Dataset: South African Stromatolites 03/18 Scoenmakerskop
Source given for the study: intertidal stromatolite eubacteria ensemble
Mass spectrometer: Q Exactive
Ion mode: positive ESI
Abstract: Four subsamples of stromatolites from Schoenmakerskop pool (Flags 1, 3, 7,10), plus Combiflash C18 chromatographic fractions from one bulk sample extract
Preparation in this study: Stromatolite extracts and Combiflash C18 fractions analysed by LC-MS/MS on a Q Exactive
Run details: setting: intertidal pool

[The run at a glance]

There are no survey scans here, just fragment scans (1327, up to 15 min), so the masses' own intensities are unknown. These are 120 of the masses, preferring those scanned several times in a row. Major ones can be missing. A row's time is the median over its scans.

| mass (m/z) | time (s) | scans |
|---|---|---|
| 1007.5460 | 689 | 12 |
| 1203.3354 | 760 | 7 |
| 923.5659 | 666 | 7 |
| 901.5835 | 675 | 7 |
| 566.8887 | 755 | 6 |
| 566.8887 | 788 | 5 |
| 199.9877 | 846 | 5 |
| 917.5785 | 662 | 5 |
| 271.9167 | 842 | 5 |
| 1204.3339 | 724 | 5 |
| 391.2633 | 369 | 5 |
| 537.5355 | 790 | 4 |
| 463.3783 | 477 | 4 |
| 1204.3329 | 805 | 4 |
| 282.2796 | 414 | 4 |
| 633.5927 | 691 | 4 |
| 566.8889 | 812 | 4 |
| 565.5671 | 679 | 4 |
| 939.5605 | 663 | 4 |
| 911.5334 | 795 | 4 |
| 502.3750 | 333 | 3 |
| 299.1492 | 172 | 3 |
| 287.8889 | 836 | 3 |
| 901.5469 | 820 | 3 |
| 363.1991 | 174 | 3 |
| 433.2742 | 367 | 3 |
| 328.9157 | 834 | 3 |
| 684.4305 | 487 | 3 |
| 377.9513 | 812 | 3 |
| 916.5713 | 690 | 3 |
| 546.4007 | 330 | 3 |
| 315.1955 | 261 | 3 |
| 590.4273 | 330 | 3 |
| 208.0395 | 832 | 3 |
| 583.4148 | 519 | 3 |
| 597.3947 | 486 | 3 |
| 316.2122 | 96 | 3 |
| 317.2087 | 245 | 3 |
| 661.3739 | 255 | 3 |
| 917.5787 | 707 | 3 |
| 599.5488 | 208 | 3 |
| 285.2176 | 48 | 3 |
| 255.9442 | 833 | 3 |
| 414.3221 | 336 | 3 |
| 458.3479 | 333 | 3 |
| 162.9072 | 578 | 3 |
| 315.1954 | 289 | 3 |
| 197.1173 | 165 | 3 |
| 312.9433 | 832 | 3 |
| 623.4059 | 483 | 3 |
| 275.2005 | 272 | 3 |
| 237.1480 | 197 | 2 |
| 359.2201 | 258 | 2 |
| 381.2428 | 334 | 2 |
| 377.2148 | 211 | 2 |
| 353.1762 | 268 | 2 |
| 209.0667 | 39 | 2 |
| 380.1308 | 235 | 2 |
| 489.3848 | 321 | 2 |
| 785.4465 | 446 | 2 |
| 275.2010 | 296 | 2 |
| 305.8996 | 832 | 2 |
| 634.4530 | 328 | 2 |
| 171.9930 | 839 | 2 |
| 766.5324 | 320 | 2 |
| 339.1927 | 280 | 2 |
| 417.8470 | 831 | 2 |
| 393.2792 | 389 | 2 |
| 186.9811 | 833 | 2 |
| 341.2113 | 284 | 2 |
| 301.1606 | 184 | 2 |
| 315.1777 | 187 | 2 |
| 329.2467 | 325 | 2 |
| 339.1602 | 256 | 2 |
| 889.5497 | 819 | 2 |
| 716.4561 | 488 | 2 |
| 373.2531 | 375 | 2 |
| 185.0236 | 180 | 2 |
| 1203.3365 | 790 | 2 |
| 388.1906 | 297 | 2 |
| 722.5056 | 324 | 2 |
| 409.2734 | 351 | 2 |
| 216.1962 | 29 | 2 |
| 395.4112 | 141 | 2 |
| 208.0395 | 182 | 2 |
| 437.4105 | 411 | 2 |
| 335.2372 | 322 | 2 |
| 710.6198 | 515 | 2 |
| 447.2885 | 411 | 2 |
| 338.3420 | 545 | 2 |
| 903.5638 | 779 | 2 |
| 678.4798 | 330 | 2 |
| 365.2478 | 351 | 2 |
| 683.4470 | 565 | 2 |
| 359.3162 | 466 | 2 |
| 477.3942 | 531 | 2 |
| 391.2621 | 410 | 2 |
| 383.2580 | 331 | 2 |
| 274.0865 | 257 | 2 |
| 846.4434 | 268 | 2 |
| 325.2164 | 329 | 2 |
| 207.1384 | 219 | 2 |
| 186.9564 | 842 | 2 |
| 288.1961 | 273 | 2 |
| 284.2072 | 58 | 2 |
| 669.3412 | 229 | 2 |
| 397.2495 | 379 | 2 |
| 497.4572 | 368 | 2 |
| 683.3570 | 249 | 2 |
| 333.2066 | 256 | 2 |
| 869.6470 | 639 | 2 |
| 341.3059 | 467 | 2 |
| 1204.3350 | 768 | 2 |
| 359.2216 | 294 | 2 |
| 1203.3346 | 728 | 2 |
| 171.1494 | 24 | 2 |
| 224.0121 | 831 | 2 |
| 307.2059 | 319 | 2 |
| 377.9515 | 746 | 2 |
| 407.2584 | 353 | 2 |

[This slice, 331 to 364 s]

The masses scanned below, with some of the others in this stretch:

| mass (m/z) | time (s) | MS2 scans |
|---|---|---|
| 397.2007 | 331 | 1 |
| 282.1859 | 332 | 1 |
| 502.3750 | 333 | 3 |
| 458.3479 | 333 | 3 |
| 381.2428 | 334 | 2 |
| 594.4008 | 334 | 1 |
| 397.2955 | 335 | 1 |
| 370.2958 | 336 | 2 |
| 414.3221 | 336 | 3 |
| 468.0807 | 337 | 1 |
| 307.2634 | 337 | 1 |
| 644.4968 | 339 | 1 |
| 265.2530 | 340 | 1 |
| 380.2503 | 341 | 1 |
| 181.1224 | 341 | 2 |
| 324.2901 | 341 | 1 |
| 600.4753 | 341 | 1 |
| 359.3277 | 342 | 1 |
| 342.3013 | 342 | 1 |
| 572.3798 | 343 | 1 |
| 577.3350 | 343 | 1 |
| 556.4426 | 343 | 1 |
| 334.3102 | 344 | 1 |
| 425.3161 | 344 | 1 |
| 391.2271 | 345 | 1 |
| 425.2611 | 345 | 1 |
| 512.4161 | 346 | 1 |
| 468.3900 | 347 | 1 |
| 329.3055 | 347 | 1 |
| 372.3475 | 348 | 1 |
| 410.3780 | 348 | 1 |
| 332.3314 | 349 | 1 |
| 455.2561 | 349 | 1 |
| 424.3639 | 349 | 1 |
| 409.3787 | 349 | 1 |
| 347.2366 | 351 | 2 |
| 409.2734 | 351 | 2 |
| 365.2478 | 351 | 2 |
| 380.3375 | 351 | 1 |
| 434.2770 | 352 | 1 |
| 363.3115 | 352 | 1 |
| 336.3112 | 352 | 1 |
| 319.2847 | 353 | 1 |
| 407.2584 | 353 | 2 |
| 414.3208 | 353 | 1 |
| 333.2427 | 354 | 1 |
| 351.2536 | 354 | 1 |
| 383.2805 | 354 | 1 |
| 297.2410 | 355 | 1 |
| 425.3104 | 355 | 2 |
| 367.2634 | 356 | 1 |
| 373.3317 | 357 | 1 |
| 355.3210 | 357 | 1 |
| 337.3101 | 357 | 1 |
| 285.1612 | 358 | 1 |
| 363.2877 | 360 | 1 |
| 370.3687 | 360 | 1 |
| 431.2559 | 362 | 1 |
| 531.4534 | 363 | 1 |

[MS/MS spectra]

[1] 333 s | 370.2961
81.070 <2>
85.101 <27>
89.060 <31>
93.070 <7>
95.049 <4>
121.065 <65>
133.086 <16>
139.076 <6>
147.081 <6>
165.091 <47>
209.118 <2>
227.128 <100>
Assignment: Ion C21H40NO4+, likely [M+NH4]+ of C21H36O4; structure open. (p = 0.99). Class: Phenol ethers.
Candidates for C21H36O4 [M+NH4]+, with the chance of each:
- CCCCCCC(C)(C)c1ccc(OCCOCCOCCO)cc1 (29%)
- not listed (71%)
Fragment ions:
- 85.101: C6H13+
- 93.070: C7H9+
- 121.065: C8H9O+
- 139.076: C8H11O2+
- 147.081: C10H11O+
- 165.091: C10H13O2+
- 227.128: C12H19O4+

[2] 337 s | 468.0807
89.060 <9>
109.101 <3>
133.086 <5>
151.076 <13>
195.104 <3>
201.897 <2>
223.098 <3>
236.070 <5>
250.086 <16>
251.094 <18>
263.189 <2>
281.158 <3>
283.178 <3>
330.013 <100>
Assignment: Formula candidates: C18H19N3O10P+ 0.11. Small ions: 89.060 C4H9O2+.

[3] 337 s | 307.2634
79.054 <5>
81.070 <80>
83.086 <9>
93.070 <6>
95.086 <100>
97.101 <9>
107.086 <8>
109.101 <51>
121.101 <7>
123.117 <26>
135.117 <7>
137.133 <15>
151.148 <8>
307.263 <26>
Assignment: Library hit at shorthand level: FA 20:3 | C20H34O2 | [M+H]+. Double-bond position and branching are not determined.
Fragment ions:
- 79.054: C6H7+
- 81.070: C6H9+
- 83.086: C6H11+
- 93.070: C7H9+
- 95.086: C7H11+
- 97.101: C7H13+
- 107.086: C8H11+
- 109.101: C8H13+
- 121.101: C9H13+
- 123.117: C9H15+
- 135.117: C10H15+
- 137.133: C10H17+
- 151.148: C11H19+
- 307.263: C20H35O2+ (precursor)

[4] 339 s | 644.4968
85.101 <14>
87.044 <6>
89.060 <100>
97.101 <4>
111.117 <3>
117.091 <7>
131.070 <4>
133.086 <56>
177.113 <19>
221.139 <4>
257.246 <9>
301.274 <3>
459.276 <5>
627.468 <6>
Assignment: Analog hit: Polidocanol | CCCCCCCCCCCCOCCOCCOCCOCCOCCOCCOCCOCCOCCO | [M+NH4]+ | delta +44.0262 | +C2H4O. So [M+NH4]+ of C32H66O11. Treat the relationship as a lead only.
Fragment ions:
- 85.101: C6H13+
- 87.044: C4H7O2+
- 89.060: C4H9O2+
- 97.101: C7H13+
- 111.117: C8H15+
- 117.091: C6H13O2+
- 131.070: C6H11O3+
- 133.086: C6H13O3+
- 177.113: C8H17O4+
- 221.139: C10H21O5+
- 301.274: C18H37O3+
- 627.468: C32H67O11+ (NH3 lost)

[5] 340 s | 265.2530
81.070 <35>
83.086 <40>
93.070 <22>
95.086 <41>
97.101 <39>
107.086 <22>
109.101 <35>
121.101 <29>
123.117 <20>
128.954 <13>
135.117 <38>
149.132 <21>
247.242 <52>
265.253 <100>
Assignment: Composition C18H33O+; not identified further. (p = 1.00). Class: Fatty Acyls.
Fragment ions:
- 81.070: C6H9+
- 83.086: C6H11+
- 93.070: C7H9+
- 95.086: C7H11+
- 97.101: C7H13+
- 107.086: C8H11+
- 109.101: C8H13+
- 121.101: C9H13+
- 123.117: C9H15+
- 135.117: C10H15+
- 149.132: C11H17+
- 247.242: C18H31+ (H2O lost)
- 265.253: C18H33O+ (precursor)

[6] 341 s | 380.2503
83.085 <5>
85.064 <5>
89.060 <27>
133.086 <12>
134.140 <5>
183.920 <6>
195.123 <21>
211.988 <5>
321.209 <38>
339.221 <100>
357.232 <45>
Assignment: Small ions: 89.060 C4H9O2+, 83.085 C6H11+.

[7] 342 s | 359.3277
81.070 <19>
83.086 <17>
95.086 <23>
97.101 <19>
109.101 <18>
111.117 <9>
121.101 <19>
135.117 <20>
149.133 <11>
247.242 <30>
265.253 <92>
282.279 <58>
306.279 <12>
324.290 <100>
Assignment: Best ion formula, uncertain: C20H43N2O3+. (p = 0.55).
Fragment ions:
- 81.070: C6H9+
- 83.086: C6H11+
- 95.086: C7H11+
- 97.101: C7H13+
- 109.101: C8H13+
- 111.117: C8H15+
- 121.101: C9H13+
- 135.117: C10H15+
- 149.133: C11H17+
- 247.242: C18H31+
- 265.253: C18H33O+
- 282.279: C18H36NO+ (C2H7NO2 lost)
- 306.279: C20H36NO+ (2 H2O + NH3 lost)
- 324.290: C20H38NO2+ (H2O + NH3 lost)

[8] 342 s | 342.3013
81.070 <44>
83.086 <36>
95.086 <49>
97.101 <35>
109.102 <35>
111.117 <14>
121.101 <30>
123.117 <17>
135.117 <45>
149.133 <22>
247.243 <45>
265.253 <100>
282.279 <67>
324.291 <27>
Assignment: Composition C20H40NO3+; not identified further. (p = 0.98).
Fragment ions:
- 81.070: C6H9+
- 83.086: C6H11+
- 95.086: C7H11+
- 97.101: C7H13+
- 109.102: C8H13+
- 111.117: C8H15+
- 121.101: C9H13+
- 123.117: C9H15+
- 135.117: C10H15+
- 149.133: C11H17+
- 247.243: C18H31+
- 265.253: C18H33O+ (C2H7NO2 lost)
- 282.279: C18H36NO+ (C2H4O2 lost)
- 324.291: C20H38NO2+ (H2O lost)

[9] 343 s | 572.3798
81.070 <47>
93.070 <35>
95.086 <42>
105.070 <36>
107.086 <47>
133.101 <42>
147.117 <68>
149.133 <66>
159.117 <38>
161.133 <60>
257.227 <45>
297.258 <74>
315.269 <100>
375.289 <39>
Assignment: Ion C30H54NO9+, likely [M+NH4]+ of C30H50O9; structure open. (p = 0.98).
Fragment ions:
- 81.070: C6H9+
- 93.070: C7H9+
- 95.086: C7H11+
- 105.070: C8H9+
- 107.086: C8H11+
- 133.101: C10H13+
- 147.117: C11H15+
- 149.133: C11H17+
- 159.117: C12H15+
- 161.133: C12H17+
- 257.227: C19H29+
- 297.258: C22H33+
- 315.269: C22H35O+
- 375.289: C24H39O3+

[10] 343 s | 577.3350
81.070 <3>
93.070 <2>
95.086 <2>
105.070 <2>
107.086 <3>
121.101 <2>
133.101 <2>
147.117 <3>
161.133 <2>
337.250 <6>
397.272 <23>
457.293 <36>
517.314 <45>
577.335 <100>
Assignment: Elutes with scan 9, and together they fit one molecule, C30H50O9, as [M+NH4]+ there and [M+Na]+ here. That would make the ion C30H50NaO9+.
Fragment ions:
- 81.070: C6H9+
- 93.070: C7H9+
- 95.086: C7H11+
- 105.070: C8H9+
- 107.086: C8H11+
- 121.101: C9H13+
- 133.101: C10H13+
- 147.117: C11H15+
- 161.133: C12H17+
- 337.250: C22H34NaO+
- 397.272: C24H38NaO3+
- 457.293: C26H42NaO5+
- 517.314: C28H46NaO7+ (C2H4O2 lost)
- 577.335: C30H50NaO9+ (precursor)

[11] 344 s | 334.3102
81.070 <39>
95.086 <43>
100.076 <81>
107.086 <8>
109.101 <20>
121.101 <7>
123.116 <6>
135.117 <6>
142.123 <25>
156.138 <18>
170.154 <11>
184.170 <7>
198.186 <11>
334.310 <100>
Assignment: Composition C22H40NO+; not identified further. (p = 1.00).
Fragment ions:
- 81.070: C6H9+
- 95.086: C7H11+
- 100.076: C5H10NO+
- 107.086: C8H11+
- 109.101: C8H13+
- 121.101: C9H13+
- 123.116: C9H15+
- 135.117: C10H15+
- 142.123: C8H16NO+
- 156.138: C9H18NO+
- 170.154: C10H20NO+
- 184.170: C11H22NO+
- 198.186: C12H24NO+
- 334.310: C22H40NO+ (precursor)

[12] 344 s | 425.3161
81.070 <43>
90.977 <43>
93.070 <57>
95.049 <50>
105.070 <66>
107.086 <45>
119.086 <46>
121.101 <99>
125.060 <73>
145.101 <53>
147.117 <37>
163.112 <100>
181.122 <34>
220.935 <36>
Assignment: Formula candidates: C27H41N2O2+ 0.36. Small ions: 163.112 C11H15O+, 147.117 C11H15+, 145.101 C11H13+, 125.060 C7H9O2+, 121.101 C9H13+, 119.086 C9H11+, 107.086 C8H11+, 105.070 C8H9+, 95.049 C6H7O+, 93.070 C7H9+, 81.070 C6H9+.

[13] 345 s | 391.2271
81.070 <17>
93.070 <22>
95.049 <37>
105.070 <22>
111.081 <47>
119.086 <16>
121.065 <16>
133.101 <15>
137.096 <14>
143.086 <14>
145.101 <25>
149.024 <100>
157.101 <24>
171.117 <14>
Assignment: Formula candidates: C26H31O3+ 0.88. Assuming C26H31O3+: peaks explained: 171.117 C13H15+, 157.101 C12H13+, 149.024 C8H5O3+, 145.101 C11H13+, 143.086 C11H11+, 137.096 C9H13O+, 133.101 C10H13+, 121.065 C8H9O+, 119.086 C9H11+, 111.081 C7H11O+, 105.070 C8H9+, 95.049 C6H7O+, 93.070 C7H9+, 81.070 C6H9+.

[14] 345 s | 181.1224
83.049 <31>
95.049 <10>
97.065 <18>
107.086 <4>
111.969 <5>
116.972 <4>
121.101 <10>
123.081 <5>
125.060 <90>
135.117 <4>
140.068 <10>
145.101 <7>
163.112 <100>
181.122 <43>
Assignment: Composition C11H17O2+; not identified further. (p = 1.00).
Fragment ions:
- 83.049: C5H7O+ (C6H10O lost)
- 95.049: C6H7O+ (C5H10O lost)
- 97.065: C6H9O+ (C5H8O lost)
- 107.086: C8H11+ (C3H6O2 lost)
- 121.101: C9H13+ (C2H4O2 lost)
- 123.081: C8H11O+ (C3H6O lost)
- 125.060: C7H9O2+ (C4H8 lost)
- 145.101: C11H13+ (2 H2O lost)
- 163.112: C11H15O+ (H2O lost)
- 181.122: C11H17O2+ (precursor)

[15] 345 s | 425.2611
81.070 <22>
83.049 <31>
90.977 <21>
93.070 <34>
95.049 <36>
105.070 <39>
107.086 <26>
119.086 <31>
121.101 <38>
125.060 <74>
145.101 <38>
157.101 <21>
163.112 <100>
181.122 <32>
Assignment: Small ions: 163.112 C11H15O+, 157.101 C12H13+, 145.101 C11H13+, 125.060 C7H9O2+, 121.101 C9H13+, 119.086 C9H11+, 107.086 C8H11+, 105.070 C8H9+, 95.049 C6H7O+, 93.070 C7H9+, 83.049 C5H7O+, 81.070 C6H9+.

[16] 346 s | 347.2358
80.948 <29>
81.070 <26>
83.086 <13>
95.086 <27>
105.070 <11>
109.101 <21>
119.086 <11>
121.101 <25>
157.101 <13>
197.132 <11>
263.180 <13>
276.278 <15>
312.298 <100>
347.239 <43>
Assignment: Small ions: 157.101 C12H13+, 121.101 C9H13+, 119.086 C9H11+, 109.101 C8H13+, 105.070 C8H9+, 95.086 C7H11+, 83.086 C6H11+, 81.070 C6H9+.

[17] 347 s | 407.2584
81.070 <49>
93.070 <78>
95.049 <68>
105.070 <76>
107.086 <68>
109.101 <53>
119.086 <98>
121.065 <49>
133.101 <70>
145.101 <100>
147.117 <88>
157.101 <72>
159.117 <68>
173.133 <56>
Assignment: Best ion formula, uncertain: C27H35O3+. This scan alone may not settle the call. (p = 0.81).
Fragment ions:
- 81.070: C6H9+
- 93.070: C7H9+
- 95.049: C6H7O+
- 105.070: C8H9+
- 107.086: C8H11+
- 109.101: C8H13+
- 119.086: C9H11+
- 121.065: C8H9O+
- 133.101: C10H13+
- 145.101: C11H13+
- 147.117: C11H15+
- 157.101: C12H13+
- 159.117: C12H15+
- 173.133: C13H17+

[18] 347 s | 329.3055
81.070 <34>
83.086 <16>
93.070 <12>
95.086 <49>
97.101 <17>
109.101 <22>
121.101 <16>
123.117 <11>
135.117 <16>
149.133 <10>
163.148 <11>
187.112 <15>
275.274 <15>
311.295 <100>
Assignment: Ion C20H41O3+, likely [M+H]+ of C20H40O3; structure open. (p = 0.82). Class: Fatty Acyls.
Fragment ions:
- 81.070: C6H9+
- 83.086: C6H11+
- 93.070: C7H9+
- 95.086: C7H11+
- 97.101: C7H13+
- 109.101: C8H13+
- 121.101: C9H13+
- 123.117: C9H15+
- 135.117: C10H15+
- 149.133: C11H17+
- 163.148: C12H19+
- 275.274: C20H35+ (3 H2O lost)
- 311.295: C20H39O2+ (H2O lost)

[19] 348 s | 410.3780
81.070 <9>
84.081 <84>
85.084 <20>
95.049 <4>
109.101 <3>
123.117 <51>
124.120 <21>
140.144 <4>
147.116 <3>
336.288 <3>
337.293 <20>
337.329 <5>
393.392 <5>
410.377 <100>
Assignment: Formula candidates: C29H48N+ 0.37. Small ions: 123.117 C9H15+, 84.081 C5H10N+, 81.070 C6H9+.

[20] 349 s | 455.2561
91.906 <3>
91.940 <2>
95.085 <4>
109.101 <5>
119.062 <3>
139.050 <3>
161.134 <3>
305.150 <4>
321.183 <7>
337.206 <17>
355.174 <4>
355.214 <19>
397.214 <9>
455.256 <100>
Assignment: Composition C29H36NaO3+; not identified further. Another ion of the same compound would help confirm this.

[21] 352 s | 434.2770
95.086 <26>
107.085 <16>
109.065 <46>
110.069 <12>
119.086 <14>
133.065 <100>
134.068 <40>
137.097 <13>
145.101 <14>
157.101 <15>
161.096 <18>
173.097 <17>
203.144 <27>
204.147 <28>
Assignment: Small ions: 157.101 C12H13+, 145.101 C11H13+, 137.097 C9H13O+, 119.086 C9H11+, 109.065 C7H9O+, 107.085 C8H11+, 95.086 C7H11+.

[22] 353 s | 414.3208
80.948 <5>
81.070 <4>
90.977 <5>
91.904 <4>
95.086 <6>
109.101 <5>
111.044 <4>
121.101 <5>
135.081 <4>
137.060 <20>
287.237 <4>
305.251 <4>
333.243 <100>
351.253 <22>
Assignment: Best ion formula, uncertain: C23H44NO5+. (p = 0.65).
Fragment ions:
- 81.070: C6H9+
- 95.086: C7H11+
- 109.101: C8H13+
- 121.101: C9H13+
- 137.060: C8H9O2+
- 287.237: C20H31O+
- 333.243: C21H33O3+
- 351.253: C21H35O4+

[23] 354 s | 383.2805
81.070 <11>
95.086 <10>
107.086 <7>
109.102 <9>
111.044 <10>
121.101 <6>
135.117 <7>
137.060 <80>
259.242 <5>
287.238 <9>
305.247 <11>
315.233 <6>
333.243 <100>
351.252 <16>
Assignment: Ion C22H39O5+, likely [M+H]+ of C22H38O5; structure open. (p = 0.76).
Fragment ions:
- 81.070: C6H9+
- 95.086: C7H11+
- 107.086: C8H11+
- 109.102: C8H13+
- 111.044: C6H7O2+
- 121.101: C9H13+
- 135.117: C10H15+
- 137.060: C8H9O2+
- 259.242: C19H31+
- 287.238: C20H31O+
- 305.247: C20H33O2+ (C2H6O3 lost)
- 315.233: C21H31O2+
- 333.243: C21H33O3+
- 351.252: C21H35O4+ (CH4O lost)

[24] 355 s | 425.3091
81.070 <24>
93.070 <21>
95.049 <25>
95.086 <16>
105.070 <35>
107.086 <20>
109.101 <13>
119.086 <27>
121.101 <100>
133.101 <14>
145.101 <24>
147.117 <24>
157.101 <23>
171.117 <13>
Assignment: Formula candidates: C25H45O3S+ 0.63. Assuming C25H45O3S+: assigned product ions: 171.117 C13H15+, 157.101 C12H13+, 147.117 C11H15+, 145.101 C11H13+, 133.101 C10H13+, 121.101 C9H13+, 119.086 C9H11+, 109.101 C8H13+, 107.086 C8H11+, 105.070 C8H9+, 95.086 C7H11+, 95.049 C6H7O+, 93.070 C7H9+, 81.070 C6H9+.

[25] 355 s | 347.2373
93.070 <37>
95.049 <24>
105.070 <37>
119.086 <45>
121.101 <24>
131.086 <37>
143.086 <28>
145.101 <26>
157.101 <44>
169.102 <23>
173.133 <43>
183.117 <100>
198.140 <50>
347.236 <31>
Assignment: Best ion formula, uncertain: C25H31O+. (p = 0.59).
Fragment ions:
- 93.070: C7H9+
- 95.049: C6H7O+
- 105.070: C8H9+
- 119.086: C9H11+
- 121.101: C9H13+
- 131.086: C10H11+
- 143.086: C11H11+
- 145.101: C11H13+
- 157.101: C12H13+
- 169.102: C13H13+
- 173.133: C13H17+
- 183.117: C14H15+
- 198.140: C15H18+•
- 347.236: C25H31O+ (precursor)

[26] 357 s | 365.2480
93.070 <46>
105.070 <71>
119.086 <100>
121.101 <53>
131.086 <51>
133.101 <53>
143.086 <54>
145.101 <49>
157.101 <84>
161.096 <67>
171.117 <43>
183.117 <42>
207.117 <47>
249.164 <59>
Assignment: Composition C25H33O2+; not identified further. (p = 1.00).
Fragment ions:
- 93.070: C7H9+
- 105.070: C8H9+
- 119.086: C9H11+
- 121.101: C9H13+
- 131.086: C10H11+
- 133.101: C10H13+
- 143.086: C11H11+
- 145.101: C11H13+
- 157.101: C12H13+
- 161.096: C11H13O+
- 171.117: C13H15+
- 183.117: C14H15+
- 207.117: C16H15+
- 249.164: C19H21+

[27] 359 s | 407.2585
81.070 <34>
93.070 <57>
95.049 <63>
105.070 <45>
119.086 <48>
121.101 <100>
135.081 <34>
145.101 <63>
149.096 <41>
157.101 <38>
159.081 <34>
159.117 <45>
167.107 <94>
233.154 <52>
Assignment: Composition C27H35O3+; not identified further. (p = 0.99). Class: Prenol lipids.
Fragment ions:
- 81.070: C6H9+
- 93.070: C7H9+
- 95.049: C6H7O+
- 105.070: C8H9+
- 119.086: C9H11+
- 121.101: C9H13+
- 135.081: C9H11O+
- 145.101: C11H13+
- 149.096: C10H13O+
- 157.101: C12H13+
- 159.081: C11H11O+
- 159.117: C12H15+
- 167.107: C10H15O2+
- 233.154: C15H21O2+

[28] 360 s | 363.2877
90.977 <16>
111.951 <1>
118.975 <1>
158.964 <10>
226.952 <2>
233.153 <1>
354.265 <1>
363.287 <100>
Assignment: Composition C21H40NaO3+; not identified further. Another ion of the same compound would help confirm this.

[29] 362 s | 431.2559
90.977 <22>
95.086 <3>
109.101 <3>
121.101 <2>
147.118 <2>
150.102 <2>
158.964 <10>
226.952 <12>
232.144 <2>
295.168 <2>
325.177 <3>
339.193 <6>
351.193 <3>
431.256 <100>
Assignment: Best ion formula, uncertain: C27H36NaO3+. Another ion of the same compound would help confirm this.

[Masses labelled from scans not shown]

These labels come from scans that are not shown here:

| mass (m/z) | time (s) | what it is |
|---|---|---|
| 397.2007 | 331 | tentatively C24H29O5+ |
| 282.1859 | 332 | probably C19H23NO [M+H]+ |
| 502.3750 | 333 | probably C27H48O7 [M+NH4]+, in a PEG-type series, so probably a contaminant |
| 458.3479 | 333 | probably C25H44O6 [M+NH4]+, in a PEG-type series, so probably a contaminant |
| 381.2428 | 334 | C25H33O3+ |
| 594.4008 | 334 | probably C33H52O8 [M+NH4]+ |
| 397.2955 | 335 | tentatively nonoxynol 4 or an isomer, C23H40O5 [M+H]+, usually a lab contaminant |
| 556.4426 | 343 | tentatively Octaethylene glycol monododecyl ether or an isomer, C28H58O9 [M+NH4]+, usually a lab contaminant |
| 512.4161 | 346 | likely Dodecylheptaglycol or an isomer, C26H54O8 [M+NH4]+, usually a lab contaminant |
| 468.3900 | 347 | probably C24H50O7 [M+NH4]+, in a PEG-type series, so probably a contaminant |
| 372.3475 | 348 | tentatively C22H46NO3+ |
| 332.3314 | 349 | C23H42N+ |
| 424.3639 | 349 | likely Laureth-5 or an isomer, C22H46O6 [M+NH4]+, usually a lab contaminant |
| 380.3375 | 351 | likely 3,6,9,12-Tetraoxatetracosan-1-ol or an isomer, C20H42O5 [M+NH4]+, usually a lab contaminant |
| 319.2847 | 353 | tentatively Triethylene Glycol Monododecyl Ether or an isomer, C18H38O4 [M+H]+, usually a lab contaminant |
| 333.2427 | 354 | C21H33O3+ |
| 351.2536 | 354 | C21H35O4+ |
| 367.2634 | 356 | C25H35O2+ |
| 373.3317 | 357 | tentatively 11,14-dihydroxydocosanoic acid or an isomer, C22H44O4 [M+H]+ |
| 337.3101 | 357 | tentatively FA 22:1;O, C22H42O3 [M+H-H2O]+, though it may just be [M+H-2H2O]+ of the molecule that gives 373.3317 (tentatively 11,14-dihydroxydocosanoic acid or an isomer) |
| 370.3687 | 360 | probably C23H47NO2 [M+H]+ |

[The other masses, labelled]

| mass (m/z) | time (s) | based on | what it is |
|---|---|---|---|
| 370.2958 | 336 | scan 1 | probably C21H36O4 [M+NH4]+, in a PEG-type series, so probably a contaminant |
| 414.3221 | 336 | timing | probably [M+NH4]+ of the molecule that gives 397.2955 (tentatively nonoxynol 4 or an isomer), usually a lab contaminant |
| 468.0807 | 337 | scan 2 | unlabelled |
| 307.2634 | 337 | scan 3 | putatively FA 20:3, C20H34O2 [M+H]+ |
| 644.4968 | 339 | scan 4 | probably C32H66O11 [M+NH4]+ |
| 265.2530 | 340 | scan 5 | C18H33O+ |
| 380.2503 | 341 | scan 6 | unlabelled |
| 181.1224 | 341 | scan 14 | C11H17O2+ |
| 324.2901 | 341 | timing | probably [M+NH4]+ of the molecule that gives 307.2634 (putatively FA 20:3) |
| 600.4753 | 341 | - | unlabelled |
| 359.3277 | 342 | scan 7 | tentatively C20H43N2O3+ |
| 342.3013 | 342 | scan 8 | C20H40NO3+ |
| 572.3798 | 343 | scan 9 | probably C30H50O9 [M+NH4]+ |
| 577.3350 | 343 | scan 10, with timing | probably [M+Na]+ of the molecule that gives 572.3798 (C30H50O9) |
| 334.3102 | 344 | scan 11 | C22H40NO+ |
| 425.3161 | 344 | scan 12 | unlabelled |
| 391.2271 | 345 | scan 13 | unlabelled |
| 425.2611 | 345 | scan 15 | unlabelled |
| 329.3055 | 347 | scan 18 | probably C20H40O3 [M+H]+ |
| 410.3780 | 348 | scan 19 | unlabelled |
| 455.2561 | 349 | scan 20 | probably C29H36NaO3+ |
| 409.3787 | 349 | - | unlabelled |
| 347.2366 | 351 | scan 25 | tentatively C25H31O+ |
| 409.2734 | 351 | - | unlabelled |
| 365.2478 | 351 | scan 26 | C25H33O2+ |
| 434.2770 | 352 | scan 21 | unlabelled |
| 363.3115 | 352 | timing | probably [M+H]+ of the molecule that gives 380.3375 (likely 3,6,9,12-Tetraoxatetracosan-1-ol or an isomer), usually a lab contaminant |
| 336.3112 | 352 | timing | probably [M+NH4]+ of the molecule that gives 319.2847 (tentatively Triethylene Glycol Monododecyl Ether or an isomer), usually a lab contaminant |
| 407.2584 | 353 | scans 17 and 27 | tentatively C27H35O3+ |
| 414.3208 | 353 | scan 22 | tentatively C23H44NO5+, in a PEG-type series, so probably a contaminant |
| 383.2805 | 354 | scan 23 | probably C22H38O5 [M+H]+ |
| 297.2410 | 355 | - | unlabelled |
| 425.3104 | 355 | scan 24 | unlabelled |
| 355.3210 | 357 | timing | probably [M+H-H2O]+ of the molecule that gives 373.3317 (tentatively 11,14-dihydroxydocosanoic acid or an isomer) |
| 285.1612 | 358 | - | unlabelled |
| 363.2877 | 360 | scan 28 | probably C21H40NaO3+ |
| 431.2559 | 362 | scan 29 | tentatively C27H36NaO3+ |
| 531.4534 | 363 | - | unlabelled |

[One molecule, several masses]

- At 335 s, 2 masses probably come from one molecule, tentatively nonoxynol 4 or an isomer (C23H40O5), usually a lab contaminant: 397.2955 [M+H]+ and 414.3221 [M+NH4]+.
- At 337 s, 2 masses probably come from one molecule, putatively FA 20:3 (C20H34O2): 307.2634 [M+H]+ and 324.2901 [M+NH4]+.
- At 343 s, 2 masses probably come from one molecule, C30H50O9: 572.3798 [M+NH4]+ and 577.3350 [M+Na]+.
- At 351 s, 2 masses probably come from one molecule, likely 3,6,9,12-Tetraoxatetracosan-1-ol or an isomer (C20H42O5), usually a lab contaminant: 380.3375 [M+NH4]+ and 363.3115 [M+H]+.
- At 353 s, 2 masses probably come from one molecule, tentatively Triethylene Glycol Monododecyl Ether or an isomer (C18H38O4), usually a lab contaminant: 319.2847 [M+H]+ and 336.3112 [M+NH4]+.
- At 357 s, 2 masses probably come from one molecule, tentatively 11,14-dihydroxydocosanoic acid or an isomer (C22H44O4): 373.3317 [M+H]+ and 355.3210 [M+H-H2O]+.